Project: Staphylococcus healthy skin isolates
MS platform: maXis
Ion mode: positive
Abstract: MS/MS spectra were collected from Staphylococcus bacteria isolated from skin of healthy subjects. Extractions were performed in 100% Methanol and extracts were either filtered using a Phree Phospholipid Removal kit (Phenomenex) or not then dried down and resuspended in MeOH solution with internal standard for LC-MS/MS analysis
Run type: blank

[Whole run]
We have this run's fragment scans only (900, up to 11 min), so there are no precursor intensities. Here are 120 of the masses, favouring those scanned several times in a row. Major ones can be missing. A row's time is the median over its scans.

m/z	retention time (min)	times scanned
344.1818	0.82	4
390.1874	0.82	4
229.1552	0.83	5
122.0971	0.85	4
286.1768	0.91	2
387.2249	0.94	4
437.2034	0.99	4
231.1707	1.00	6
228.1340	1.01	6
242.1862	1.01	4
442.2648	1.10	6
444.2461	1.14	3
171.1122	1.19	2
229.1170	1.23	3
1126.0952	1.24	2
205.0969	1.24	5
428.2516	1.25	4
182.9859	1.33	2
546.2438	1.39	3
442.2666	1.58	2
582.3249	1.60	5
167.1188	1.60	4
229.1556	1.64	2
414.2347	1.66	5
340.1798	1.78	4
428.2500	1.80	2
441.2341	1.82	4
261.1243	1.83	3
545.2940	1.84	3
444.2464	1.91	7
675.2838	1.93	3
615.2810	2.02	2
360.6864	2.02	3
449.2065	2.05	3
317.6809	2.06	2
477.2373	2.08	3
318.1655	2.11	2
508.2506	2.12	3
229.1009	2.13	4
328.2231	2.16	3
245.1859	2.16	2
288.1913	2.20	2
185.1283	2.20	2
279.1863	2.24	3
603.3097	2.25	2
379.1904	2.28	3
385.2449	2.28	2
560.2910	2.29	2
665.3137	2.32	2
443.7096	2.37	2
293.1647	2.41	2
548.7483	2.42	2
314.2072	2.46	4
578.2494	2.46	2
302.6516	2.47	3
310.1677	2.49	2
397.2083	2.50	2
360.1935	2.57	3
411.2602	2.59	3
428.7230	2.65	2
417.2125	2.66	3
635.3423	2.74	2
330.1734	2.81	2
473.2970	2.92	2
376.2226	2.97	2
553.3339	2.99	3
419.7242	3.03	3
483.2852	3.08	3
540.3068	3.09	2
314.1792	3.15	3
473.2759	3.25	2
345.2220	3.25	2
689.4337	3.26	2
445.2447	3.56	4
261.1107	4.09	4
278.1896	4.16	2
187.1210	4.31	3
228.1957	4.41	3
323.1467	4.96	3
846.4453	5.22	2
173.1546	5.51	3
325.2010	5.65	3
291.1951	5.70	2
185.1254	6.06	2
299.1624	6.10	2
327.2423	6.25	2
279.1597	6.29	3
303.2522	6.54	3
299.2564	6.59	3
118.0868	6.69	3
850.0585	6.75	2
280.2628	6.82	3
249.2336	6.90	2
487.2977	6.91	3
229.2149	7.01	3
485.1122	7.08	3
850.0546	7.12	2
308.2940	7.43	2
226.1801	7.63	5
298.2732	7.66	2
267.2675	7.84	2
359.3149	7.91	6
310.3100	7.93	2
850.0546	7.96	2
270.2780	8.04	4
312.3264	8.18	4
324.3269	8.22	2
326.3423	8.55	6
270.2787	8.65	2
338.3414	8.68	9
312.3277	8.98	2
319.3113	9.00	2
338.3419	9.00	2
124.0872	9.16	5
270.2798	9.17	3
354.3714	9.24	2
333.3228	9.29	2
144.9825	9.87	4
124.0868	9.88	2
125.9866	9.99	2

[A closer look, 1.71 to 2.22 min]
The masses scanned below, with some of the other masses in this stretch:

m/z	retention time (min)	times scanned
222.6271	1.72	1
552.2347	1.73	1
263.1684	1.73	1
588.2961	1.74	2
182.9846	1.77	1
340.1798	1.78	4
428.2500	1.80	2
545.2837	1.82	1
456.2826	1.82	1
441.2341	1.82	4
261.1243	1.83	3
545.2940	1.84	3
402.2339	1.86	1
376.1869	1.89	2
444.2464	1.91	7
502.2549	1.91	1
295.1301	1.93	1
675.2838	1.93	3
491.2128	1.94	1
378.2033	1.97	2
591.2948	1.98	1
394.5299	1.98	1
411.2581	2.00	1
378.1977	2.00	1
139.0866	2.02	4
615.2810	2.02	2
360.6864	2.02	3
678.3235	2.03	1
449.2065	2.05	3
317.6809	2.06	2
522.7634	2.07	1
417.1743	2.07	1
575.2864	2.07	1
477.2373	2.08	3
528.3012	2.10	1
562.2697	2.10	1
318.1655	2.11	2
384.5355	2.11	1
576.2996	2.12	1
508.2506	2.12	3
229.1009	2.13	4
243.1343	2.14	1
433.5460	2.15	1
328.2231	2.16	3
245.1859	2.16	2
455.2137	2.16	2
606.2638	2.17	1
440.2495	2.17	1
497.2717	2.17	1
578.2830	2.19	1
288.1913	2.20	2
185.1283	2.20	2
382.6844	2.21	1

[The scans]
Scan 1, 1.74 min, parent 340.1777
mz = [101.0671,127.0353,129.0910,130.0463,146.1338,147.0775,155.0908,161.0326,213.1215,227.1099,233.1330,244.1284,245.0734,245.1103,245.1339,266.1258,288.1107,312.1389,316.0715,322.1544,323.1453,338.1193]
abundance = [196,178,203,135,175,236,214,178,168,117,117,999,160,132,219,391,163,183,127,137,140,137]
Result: Best ion formula, uncertain: C18H22N5O2+. Some main peaks are unassigned, so the spectrum may be mixed.

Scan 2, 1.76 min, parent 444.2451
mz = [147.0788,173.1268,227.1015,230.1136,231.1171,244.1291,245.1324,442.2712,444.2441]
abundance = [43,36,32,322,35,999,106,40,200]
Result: Likely formula C19H33N5O7 ([M+H]+, ion C19H34N5O7+). (p = 0.96).
Annotated peaks: 444.2441: C19H34N5O7+ precursor; 244.1291: C10H18N3O4+; 230.1136: C9H16N3O4+
Ranked candidates for C19H33N5O7 [M+H]+: CCC(C)C(NC(=O)C(N)CO)C(=O)N1CCCC1C(=O)NC(CCC(N)=O)C(=O)O (in silico) 0.09; CC(C)CC(NC(=O)C(N)CO)C(=O)N1CCCC1C(=O)NC(CCC(N)=O)C(=O)O (in silico) 0.06; other 0.85

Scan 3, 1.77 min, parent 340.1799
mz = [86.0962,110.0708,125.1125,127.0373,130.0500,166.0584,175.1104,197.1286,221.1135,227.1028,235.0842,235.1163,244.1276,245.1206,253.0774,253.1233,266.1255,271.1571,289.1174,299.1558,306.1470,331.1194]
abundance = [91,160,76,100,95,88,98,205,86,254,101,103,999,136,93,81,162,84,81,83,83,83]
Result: Best ion formula, uncertain: C18H22N5O2+. This scan alone may not settle the call. Some main peaks are unassigned, so the spectrum may be mixed.

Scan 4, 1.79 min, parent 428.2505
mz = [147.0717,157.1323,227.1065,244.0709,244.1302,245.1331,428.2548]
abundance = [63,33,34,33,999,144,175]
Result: Likely formula C19H33N5O6 ([M+H]+, ion C19H34N5O6+). (p = 0.96).
Annotated peaks: 428.2548: C19H34N5O6+ precursor; 244.1302: C10H18N3O4+
Ranked candidates for C19H33N5O6 [M+H]+: CCC(C)C(NC(=O)C(C)N)C(=O)N1CCCC1C(=O)NC(CCC(N)=O)C(=O)O (in silico) 0.14; CC(C)CC(NC(=O)C(C)N)C(=O)N1CCCC1C(=O)NC(CCC(N)=O)C(=O)O (in silico) 0.09; other 0.77

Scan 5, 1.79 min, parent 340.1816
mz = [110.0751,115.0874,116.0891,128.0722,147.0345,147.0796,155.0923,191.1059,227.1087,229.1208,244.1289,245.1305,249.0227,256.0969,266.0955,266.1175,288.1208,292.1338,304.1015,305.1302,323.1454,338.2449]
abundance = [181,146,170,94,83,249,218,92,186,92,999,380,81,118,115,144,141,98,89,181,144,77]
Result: Low-mass fragments fit 128.0722 C6H10NO2+, 115.0874 C5H11N2O+. No confident formula. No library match.

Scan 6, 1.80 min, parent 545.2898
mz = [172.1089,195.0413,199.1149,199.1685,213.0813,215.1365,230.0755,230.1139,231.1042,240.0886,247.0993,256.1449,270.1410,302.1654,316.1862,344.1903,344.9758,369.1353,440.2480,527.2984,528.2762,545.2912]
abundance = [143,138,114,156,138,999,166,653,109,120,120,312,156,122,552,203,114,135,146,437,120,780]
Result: Likely formula C23H40N6O9 ([M+H]+, ion C23H41N6O9+). This scan alone may not settle the call. (p = 0.87).
Annotated peaks: 545.2912: C23H41N6O9+ precursor; 440.2480: C20H34N5O6+; 369.1353: C10H21N6O9+; 316.1862: C14H26N3O5+; 302.1654: C8H24N5O7+; 270.1410: C7H20N5O6+; 256.1449: C15H18N3O+; 230.1139: C9H16N3O4+; 213.0813: C4H13N4O6+; 172.1089: C7H14N3O2+
Ranked candidates for C23H40N6O9 [M+H]+: CC(C)C(NC(=O)C1CCCN1C(=O)C(NC(=O)C(CCC(N)=O)NC(=O)C(N)C(C)O)C(C)O)C(=O)O (in silico) 0.18; other 0.82

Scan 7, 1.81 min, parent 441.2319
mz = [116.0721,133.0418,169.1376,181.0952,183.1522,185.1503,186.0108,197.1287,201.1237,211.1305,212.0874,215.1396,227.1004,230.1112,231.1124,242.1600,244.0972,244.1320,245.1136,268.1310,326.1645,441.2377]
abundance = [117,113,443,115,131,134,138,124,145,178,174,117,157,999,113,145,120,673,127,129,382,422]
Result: Likely formula C20H32N4O7 ([M+H]+, ion C20H33N4O7+). This scan alone may not settle the call. (p = 0.75).
Annotated peaks: 441.2377: C20H33N4O7+ precursor; 245.1136: C10H17N2O5+; 244.1320: C15H18NO2+; 230.1112: C9H16N3O4+; 215.1396: C10H19N2O3+; 212.0874: C5H14N3O6+; 201.1237: C9H17N2O3+; 197.1287: C10H17N2O2+; 181.0952: C9H13N2O2+; 116.0721: C5H10NO2+

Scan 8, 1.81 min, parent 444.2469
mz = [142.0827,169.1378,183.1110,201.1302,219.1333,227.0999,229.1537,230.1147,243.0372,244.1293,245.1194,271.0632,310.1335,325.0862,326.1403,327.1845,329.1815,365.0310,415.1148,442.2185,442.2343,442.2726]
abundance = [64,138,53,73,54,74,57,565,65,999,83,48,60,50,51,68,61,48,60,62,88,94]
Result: Likely formula C19H33N5O7 ([M+H]+, ion C19H34N5O7+). This scan alone may not settle the call. (p = 0.86).
Annotated peaks: 329.1815: C14H25N4O5+; 310.1335: C9H20N5O7+; 244.1293: C10H18N3O4+; 229.1537: C11H21N2O3+; 219.1333: C9H19N2O4+
Ranked candidates for C19H33N5O7 [M+H]+: CCC(C)C(NC(=O)C(N)CO)C(=O)N1CCCC1C(=O)NC(CCC(N)=O)C(=O)O (in silico) 0.07; CC(C)CC(NC(=O)C(N)CO)C(=O)N1CCCC1C(=O)NC(CCC(N)=O)C(=O)O (in silico) 0.05; other 0.88

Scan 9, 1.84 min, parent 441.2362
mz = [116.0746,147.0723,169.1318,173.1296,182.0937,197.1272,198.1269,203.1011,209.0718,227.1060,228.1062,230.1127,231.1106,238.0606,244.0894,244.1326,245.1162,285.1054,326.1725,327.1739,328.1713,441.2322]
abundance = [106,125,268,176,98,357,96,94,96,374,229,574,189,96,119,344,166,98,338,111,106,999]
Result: Likely formula C20H32N4O7 ([M+H]+, ion C20H33N4O7+). This scan alone may not settle the call. (p = 0.74).
Annotated peaks: 441.2322: C20H33N4O7+ precursor; 328.1713: C16H26NO6+; 326.1725: C15H24N3O5+; 285.1054: C12H17N2O6+; 245.1162: C15H17O3+; 244.1326: C15H18NO2+; 238.0606: C13H8N3O2+; 230.1127: C9H16N3O4+; 228.1062: C7H18NO7+; 227.1060: C15H15O2+; 209.0718: C13H9N2O+; 203.1011: C8H15N2O4+; 198.1269: C14H16N+; 197.1272: C10H17N2O2+; 173.1296: C8H17N2O2+; 169.1318: C9H17N2O+

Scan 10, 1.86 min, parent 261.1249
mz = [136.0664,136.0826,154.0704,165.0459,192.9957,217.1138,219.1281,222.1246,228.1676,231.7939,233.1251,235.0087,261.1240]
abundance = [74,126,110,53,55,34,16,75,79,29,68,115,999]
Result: Ion formula C14H17N2O3+; adduct and structure open. This scan alone may not settle the call.

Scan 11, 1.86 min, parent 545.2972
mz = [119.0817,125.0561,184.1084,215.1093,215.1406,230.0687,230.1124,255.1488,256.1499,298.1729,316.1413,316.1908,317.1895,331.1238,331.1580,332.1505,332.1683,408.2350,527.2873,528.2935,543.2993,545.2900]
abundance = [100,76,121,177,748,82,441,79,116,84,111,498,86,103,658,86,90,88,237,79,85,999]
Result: Likely formula C23H40N6O9 ([M+H]+, ion C23H41N6O9+). This scan alone may not settle the call. (p = 0.78).
Annotated peaks: 545.2900: C23H41N6O9+ precursor; 527.2873: C23H39N6O8+; 316.1908: C19H26NO3+; 316.1413: C14H22NO7+; 256.1499: C8H22N3O6+; 255.1488: C16H19N2O+; 230.1124: C9H16N3O4+; 184.1084: C8H14N3O2+; 119.0817: C4H11N2O2+
Ranked candidates for C23H40N6O9 [M+H]+: CC(C)C(NC(=O)C1CCCN1C(=O)C(NC(=O)C(CCC(N)=O)NC(=O)C(N)C(C)O)C(C)O)C(=O)O (in silico) 0.16; other 0.84

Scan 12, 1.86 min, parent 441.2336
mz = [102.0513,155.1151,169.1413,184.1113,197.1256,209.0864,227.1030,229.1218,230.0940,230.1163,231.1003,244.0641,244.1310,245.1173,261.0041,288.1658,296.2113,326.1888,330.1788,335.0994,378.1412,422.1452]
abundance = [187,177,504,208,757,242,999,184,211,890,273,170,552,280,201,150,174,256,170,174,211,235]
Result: Likely formula C20H32N4O7 ([M+H]+, ion C20H33N4O7+). This scan alone may not settle the call. (p = 0.74).
Annotated peaks: 330.1788: C18H24N3O3+; 296.2113: C19H26N3+; 245.1173: C15H17O3+; 231.1003: C14H15O3+; 230.1163: C14H16NO2+; 229.1218: C15H17O2+; 227.1030: C10H15N2O4+; 209.0864: C5H13N4O5+; 197.1256: C5H17N4O4+; 184.1113: C13H14N+

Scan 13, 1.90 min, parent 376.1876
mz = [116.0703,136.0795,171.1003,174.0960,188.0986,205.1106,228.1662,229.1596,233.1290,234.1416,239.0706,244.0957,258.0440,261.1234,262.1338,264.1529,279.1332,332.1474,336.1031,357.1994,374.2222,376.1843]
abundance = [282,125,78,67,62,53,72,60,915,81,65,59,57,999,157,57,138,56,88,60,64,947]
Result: Likely formula C19H25N3O5 ([M+H]+, ion C19H26N3O5+). This scan alone may not settle the call. (p = 0.84).
Annotated peaks: 376.1843: C19H26N3O5+ precursor; 332.1474: C18H22NO5+; 279.1332: C14H19N2O4+; 262.1338: C17H16N3+; 261.1234: C14H17N2O3+; 244.0957: C14H14NO3+; 233.1290: C13H17N2O2+; 229.1596: C16H21O+; 171.1003: C9H15O3+; 116.0703: C5H10NO2+
Ranked candidates for C19H25N3O5 [M+H]+: Pro-Tyr-Pro, O=C(NC(Cc1ccc(O)cc1)C(=O)N1CCCC1C(=O)O)C1CCCN1 0.14; other 0.86

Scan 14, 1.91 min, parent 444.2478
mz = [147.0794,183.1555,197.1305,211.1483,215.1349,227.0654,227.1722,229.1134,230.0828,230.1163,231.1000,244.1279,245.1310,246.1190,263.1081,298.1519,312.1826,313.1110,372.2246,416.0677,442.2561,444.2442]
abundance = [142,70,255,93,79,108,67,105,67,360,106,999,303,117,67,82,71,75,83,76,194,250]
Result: Likely formula C19H33N5O7 ([M+H]+, ion C19H34N5O7+). This scan alone may not settle the call. (p = 0.87).
Annotated peaks: 444.2442: C19H34N5O7+ precursor; 372.2246: C16H30N5O5+; 313.1110: C12H17N4O6+; 246.1190: C8H16N5O4+; 244.1279: C10H18N3O4+; 231.1000: C14H15O3+; 230.1163: C14H16NO2+; 230.0828: C13H12NO3+; 229.1134: C5H17N4O6+; 227.0654: C9H11N2O5+; 211.1483: C16H19+; 147.0794: C10H11O+

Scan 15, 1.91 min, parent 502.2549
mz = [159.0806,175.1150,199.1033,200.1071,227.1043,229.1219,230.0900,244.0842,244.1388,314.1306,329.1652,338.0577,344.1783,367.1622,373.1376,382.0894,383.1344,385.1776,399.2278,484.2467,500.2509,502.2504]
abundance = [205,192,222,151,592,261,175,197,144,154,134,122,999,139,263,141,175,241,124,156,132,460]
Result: Mass differences fit H2O to 484.2467. Ranked ion formulas (unconfirmed): C23H40N3O7S+, score 0.11. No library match.

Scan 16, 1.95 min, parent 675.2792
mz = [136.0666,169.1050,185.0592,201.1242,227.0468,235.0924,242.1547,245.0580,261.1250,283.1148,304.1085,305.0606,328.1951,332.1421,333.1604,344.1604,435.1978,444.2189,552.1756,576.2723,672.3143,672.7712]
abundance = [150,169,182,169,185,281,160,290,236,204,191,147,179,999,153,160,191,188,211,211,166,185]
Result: Likely formula C27H42N6O14 ([M+H]+, ion C27H43N6O14+). This scan alone may not settle the call. (p = 0.84).
Annotated peaks: 576.2723: C25H42N3O12+; 242.1547: C16H20NO+; 201.1242: C9H17N2O3+; 185.0592: C12H9O2+

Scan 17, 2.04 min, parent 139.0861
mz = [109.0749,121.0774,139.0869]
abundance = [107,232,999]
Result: Likely formula C7H10N2O ([M+H]+, ion C7H11N2O+). (p = 0.95).
Annotated peaks: 139.0869: C7H11N2O+ precursor; 121.0774: C7H9N2+; 109.0749: C6H9N2+

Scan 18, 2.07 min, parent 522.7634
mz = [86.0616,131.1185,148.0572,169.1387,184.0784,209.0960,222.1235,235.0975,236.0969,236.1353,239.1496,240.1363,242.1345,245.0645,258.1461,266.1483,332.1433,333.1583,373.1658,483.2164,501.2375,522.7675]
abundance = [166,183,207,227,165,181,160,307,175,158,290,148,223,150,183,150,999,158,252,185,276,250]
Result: Low-mass fragments fit 86.0616 C4H8NO+. No confident formula. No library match.

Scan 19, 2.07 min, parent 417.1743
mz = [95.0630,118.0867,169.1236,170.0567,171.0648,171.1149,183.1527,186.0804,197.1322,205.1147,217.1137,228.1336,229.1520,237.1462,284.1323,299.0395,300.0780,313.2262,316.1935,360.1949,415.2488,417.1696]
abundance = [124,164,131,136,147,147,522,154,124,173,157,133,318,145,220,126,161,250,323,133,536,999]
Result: Low-mass fragments fit 118.0867 C5H12NO2+. No confident formula. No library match.

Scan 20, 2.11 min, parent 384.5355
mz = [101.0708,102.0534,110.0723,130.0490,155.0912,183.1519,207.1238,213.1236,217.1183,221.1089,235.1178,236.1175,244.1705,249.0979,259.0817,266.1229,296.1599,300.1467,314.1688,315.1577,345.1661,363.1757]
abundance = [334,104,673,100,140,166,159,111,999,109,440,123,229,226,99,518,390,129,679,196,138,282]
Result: Low-mass fragments fit 102.0534 C4H8NO2+, 101.0708 C4H9N2O+. No confident formula. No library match.

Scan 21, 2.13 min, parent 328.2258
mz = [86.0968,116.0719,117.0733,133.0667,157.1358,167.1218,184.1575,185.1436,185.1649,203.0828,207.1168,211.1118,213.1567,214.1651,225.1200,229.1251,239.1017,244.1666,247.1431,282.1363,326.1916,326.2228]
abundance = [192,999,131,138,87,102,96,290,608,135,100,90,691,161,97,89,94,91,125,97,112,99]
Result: Best ion formula, uncertain: C16H30N3O4+. This scan alone may not settle the call. (p = 0.70).
Annotated peaks: 247.1431: C14H19N2O2+; 185.1649: C10H21N2O+; 116.0719: C5H10NO2+; 86.0968: C5H12N+

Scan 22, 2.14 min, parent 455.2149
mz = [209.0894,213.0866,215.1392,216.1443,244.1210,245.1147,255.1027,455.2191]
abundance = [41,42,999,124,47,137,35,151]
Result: Likely formula C20H30N4O8 ([M+H]+, ion C20H31N4O8+). This scan alone may not settle the call. (p = 0.83).
Annotated peaks: 215.1392: C10H19N2O3+; 213.0866: C9H13N2O4+
Ranked candidates for C20H30N4O8 [M+H]+: CC(C)C(NC(=O)C1CCCN1C(=O)C(CCC(=O)O)NC(=O)C1CCC(=O)N1)C(=O)O (in silico) 0.13; other 0.87

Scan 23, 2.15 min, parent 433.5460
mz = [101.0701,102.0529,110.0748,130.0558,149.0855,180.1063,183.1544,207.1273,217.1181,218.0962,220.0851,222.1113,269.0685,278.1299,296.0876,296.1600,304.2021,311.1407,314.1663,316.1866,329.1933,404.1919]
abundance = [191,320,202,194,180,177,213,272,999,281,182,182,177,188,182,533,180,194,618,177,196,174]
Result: Low-mass fragments fit 102.0529 C4H8NO2+, 101.0701 C4H9N2O+. No confident formula. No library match.

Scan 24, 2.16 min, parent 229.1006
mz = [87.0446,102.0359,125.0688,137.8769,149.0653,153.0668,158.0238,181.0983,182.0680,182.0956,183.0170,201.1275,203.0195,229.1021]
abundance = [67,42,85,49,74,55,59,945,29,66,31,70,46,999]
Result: Likely formula C10H16N2O2S ([M+H]+, ion C10H17N2O2S+). This scan alone may not settle the call. (p = 0.92).
Annotated peaks: 229.1021: C10H17N2O2S+ precursor; 181.0983: C9H13N2O2+; 153.0668: C7H9N2O2+; 102.0359: C4H8NS+; 87.0446: C4H7O2+
Ranked candidates for C10H16N2O2S [M+H]+: cyclo(methionylpropyl), CSCCC1NC(=O)C2CCCN2C1=O 0.31; other 0.69

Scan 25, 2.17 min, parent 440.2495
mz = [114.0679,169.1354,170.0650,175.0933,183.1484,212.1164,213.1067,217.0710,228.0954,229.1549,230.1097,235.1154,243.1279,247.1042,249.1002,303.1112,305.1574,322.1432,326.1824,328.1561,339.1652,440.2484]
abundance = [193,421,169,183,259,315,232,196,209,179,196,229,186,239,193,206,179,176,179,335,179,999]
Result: Best ion formula, uncertain: C20H34N5O6+. This scan alone may not settle the call. (p = 0.72).
Annotated peaks: 440.2484: C20H34N5O6+ precursor; 339.1652: C15H23N4O5+; 249.1002: C11H13N4O3+; 247.1042: C8H15N4O5+; 243.1279: C6H19N4O6+; 235.1154: C10H19O6+; 229.1549: C11H21N2O3+; 213.1067: C6H17N2O6+; 183.1484: C10H19N2O+

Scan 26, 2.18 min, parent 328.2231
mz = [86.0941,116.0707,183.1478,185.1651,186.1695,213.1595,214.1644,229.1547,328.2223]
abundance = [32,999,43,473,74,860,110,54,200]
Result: Likely formula C16H29N3O4 ([M+H]+, ion C16H30N3O4+). (p = 0.97).
Annotated peaks: 328.2223: C16H30N3O4+ precursor; 229.1547: C11H21N2O3+; 213.1595: C11H21N2O2+; 185.1651: C10H21N2O+; 183.1478: C10H19N2O+; 116.0707: C5H10NO2+
Ranked candidates for C16H29N3O4 [M+H]+: Val-Leu-Pro, CC(C)CC(NC(=O)C(N)C(C)C)C(=O)N1CCCC1C(=O)O 0.29; Val-Ile-Pro, CCC(C)C(NC(=O)C(N)C(C)C)C(=O)N1CCCC1C(=O)O 0.14; Ile-Val-Pro, CCC(C)C(N)C(=O)NC(C(=O)N1CCCC1C(=O)O)C(C)C 0.06; Leu-Val-Pro, CC(C)CC(N)C(=O)NC(C(=O)N1CCCC1C(=O)O)C(C)C 0.05; other 0.46

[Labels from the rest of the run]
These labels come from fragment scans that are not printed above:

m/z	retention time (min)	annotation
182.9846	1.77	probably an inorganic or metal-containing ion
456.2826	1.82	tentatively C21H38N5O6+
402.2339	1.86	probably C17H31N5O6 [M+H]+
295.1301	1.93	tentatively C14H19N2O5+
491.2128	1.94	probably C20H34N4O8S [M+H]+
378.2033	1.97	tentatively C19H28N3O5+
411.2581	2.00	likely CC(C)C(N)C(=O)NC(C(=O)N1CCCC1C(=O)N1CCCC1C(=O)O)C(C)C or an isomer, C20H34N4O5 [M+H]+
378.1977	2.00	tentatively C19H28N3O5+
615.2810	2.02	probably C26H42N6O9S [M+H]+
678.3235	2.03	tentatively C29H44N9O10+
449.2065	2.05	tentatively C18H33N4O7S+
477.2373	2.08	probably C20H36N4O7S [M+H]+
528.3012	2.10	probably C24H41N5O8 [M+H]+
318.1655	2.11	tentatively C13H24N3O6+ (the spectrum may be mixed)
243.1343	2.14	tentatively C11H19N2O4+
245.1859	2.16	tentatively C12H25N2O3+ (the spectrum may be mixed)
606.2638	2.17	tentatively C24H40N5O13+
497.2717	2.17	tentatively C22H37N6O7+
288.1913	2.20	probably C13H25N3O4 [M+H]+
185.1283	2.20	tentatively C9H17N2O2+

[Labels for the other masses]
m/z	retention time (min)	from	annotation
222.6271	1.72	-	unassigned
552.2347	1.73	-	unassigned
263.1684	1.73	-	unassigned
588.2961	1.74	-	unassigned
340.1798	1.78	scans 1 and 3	tentatively C18H22N5O2+ (the spectrum may be mixed)
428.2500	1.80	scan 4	probably C19H33N5O6 [M+H]+
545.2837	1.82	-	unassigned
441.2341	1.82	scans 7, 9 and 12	probably C20H32N4O7 [M+H]+
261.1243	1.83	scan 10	probably C14H17N2O3+
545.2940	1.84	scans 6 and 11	probably C23H40N6O9 [M+H]+
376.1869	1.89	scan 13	probably C19H25N3O5 [M+H]+
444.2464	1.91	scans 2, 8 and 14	probably C19H33N5O7 [M+H]+
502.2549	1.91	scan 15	unassigned
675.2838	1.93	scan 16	probably C27H42N6O14 [M+H]+
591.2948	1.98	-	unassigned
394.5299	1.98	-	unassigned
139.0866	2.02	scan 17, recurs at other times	probably C7H10N2O [M+H]+ (perhaps background, or a peak's tail)
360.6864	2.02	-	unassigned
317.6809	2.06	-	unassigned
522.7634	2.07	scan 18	unassigned
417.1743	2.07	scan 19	unassigned
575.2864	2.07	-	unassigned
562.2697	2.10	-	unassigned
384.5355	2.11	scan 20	unassigned
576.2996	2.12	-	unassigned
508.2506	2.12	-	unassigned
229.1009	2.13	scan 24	probably C10H16N2O2S [M+H]+
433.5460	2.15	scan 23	unassigned
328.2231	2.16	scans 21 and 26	probably C16H29N3O4 [M+H]+
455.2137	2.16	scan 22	probably C20H30N4O8 [M+H]+
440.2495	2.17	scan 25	tentatively C20H34N5O6+
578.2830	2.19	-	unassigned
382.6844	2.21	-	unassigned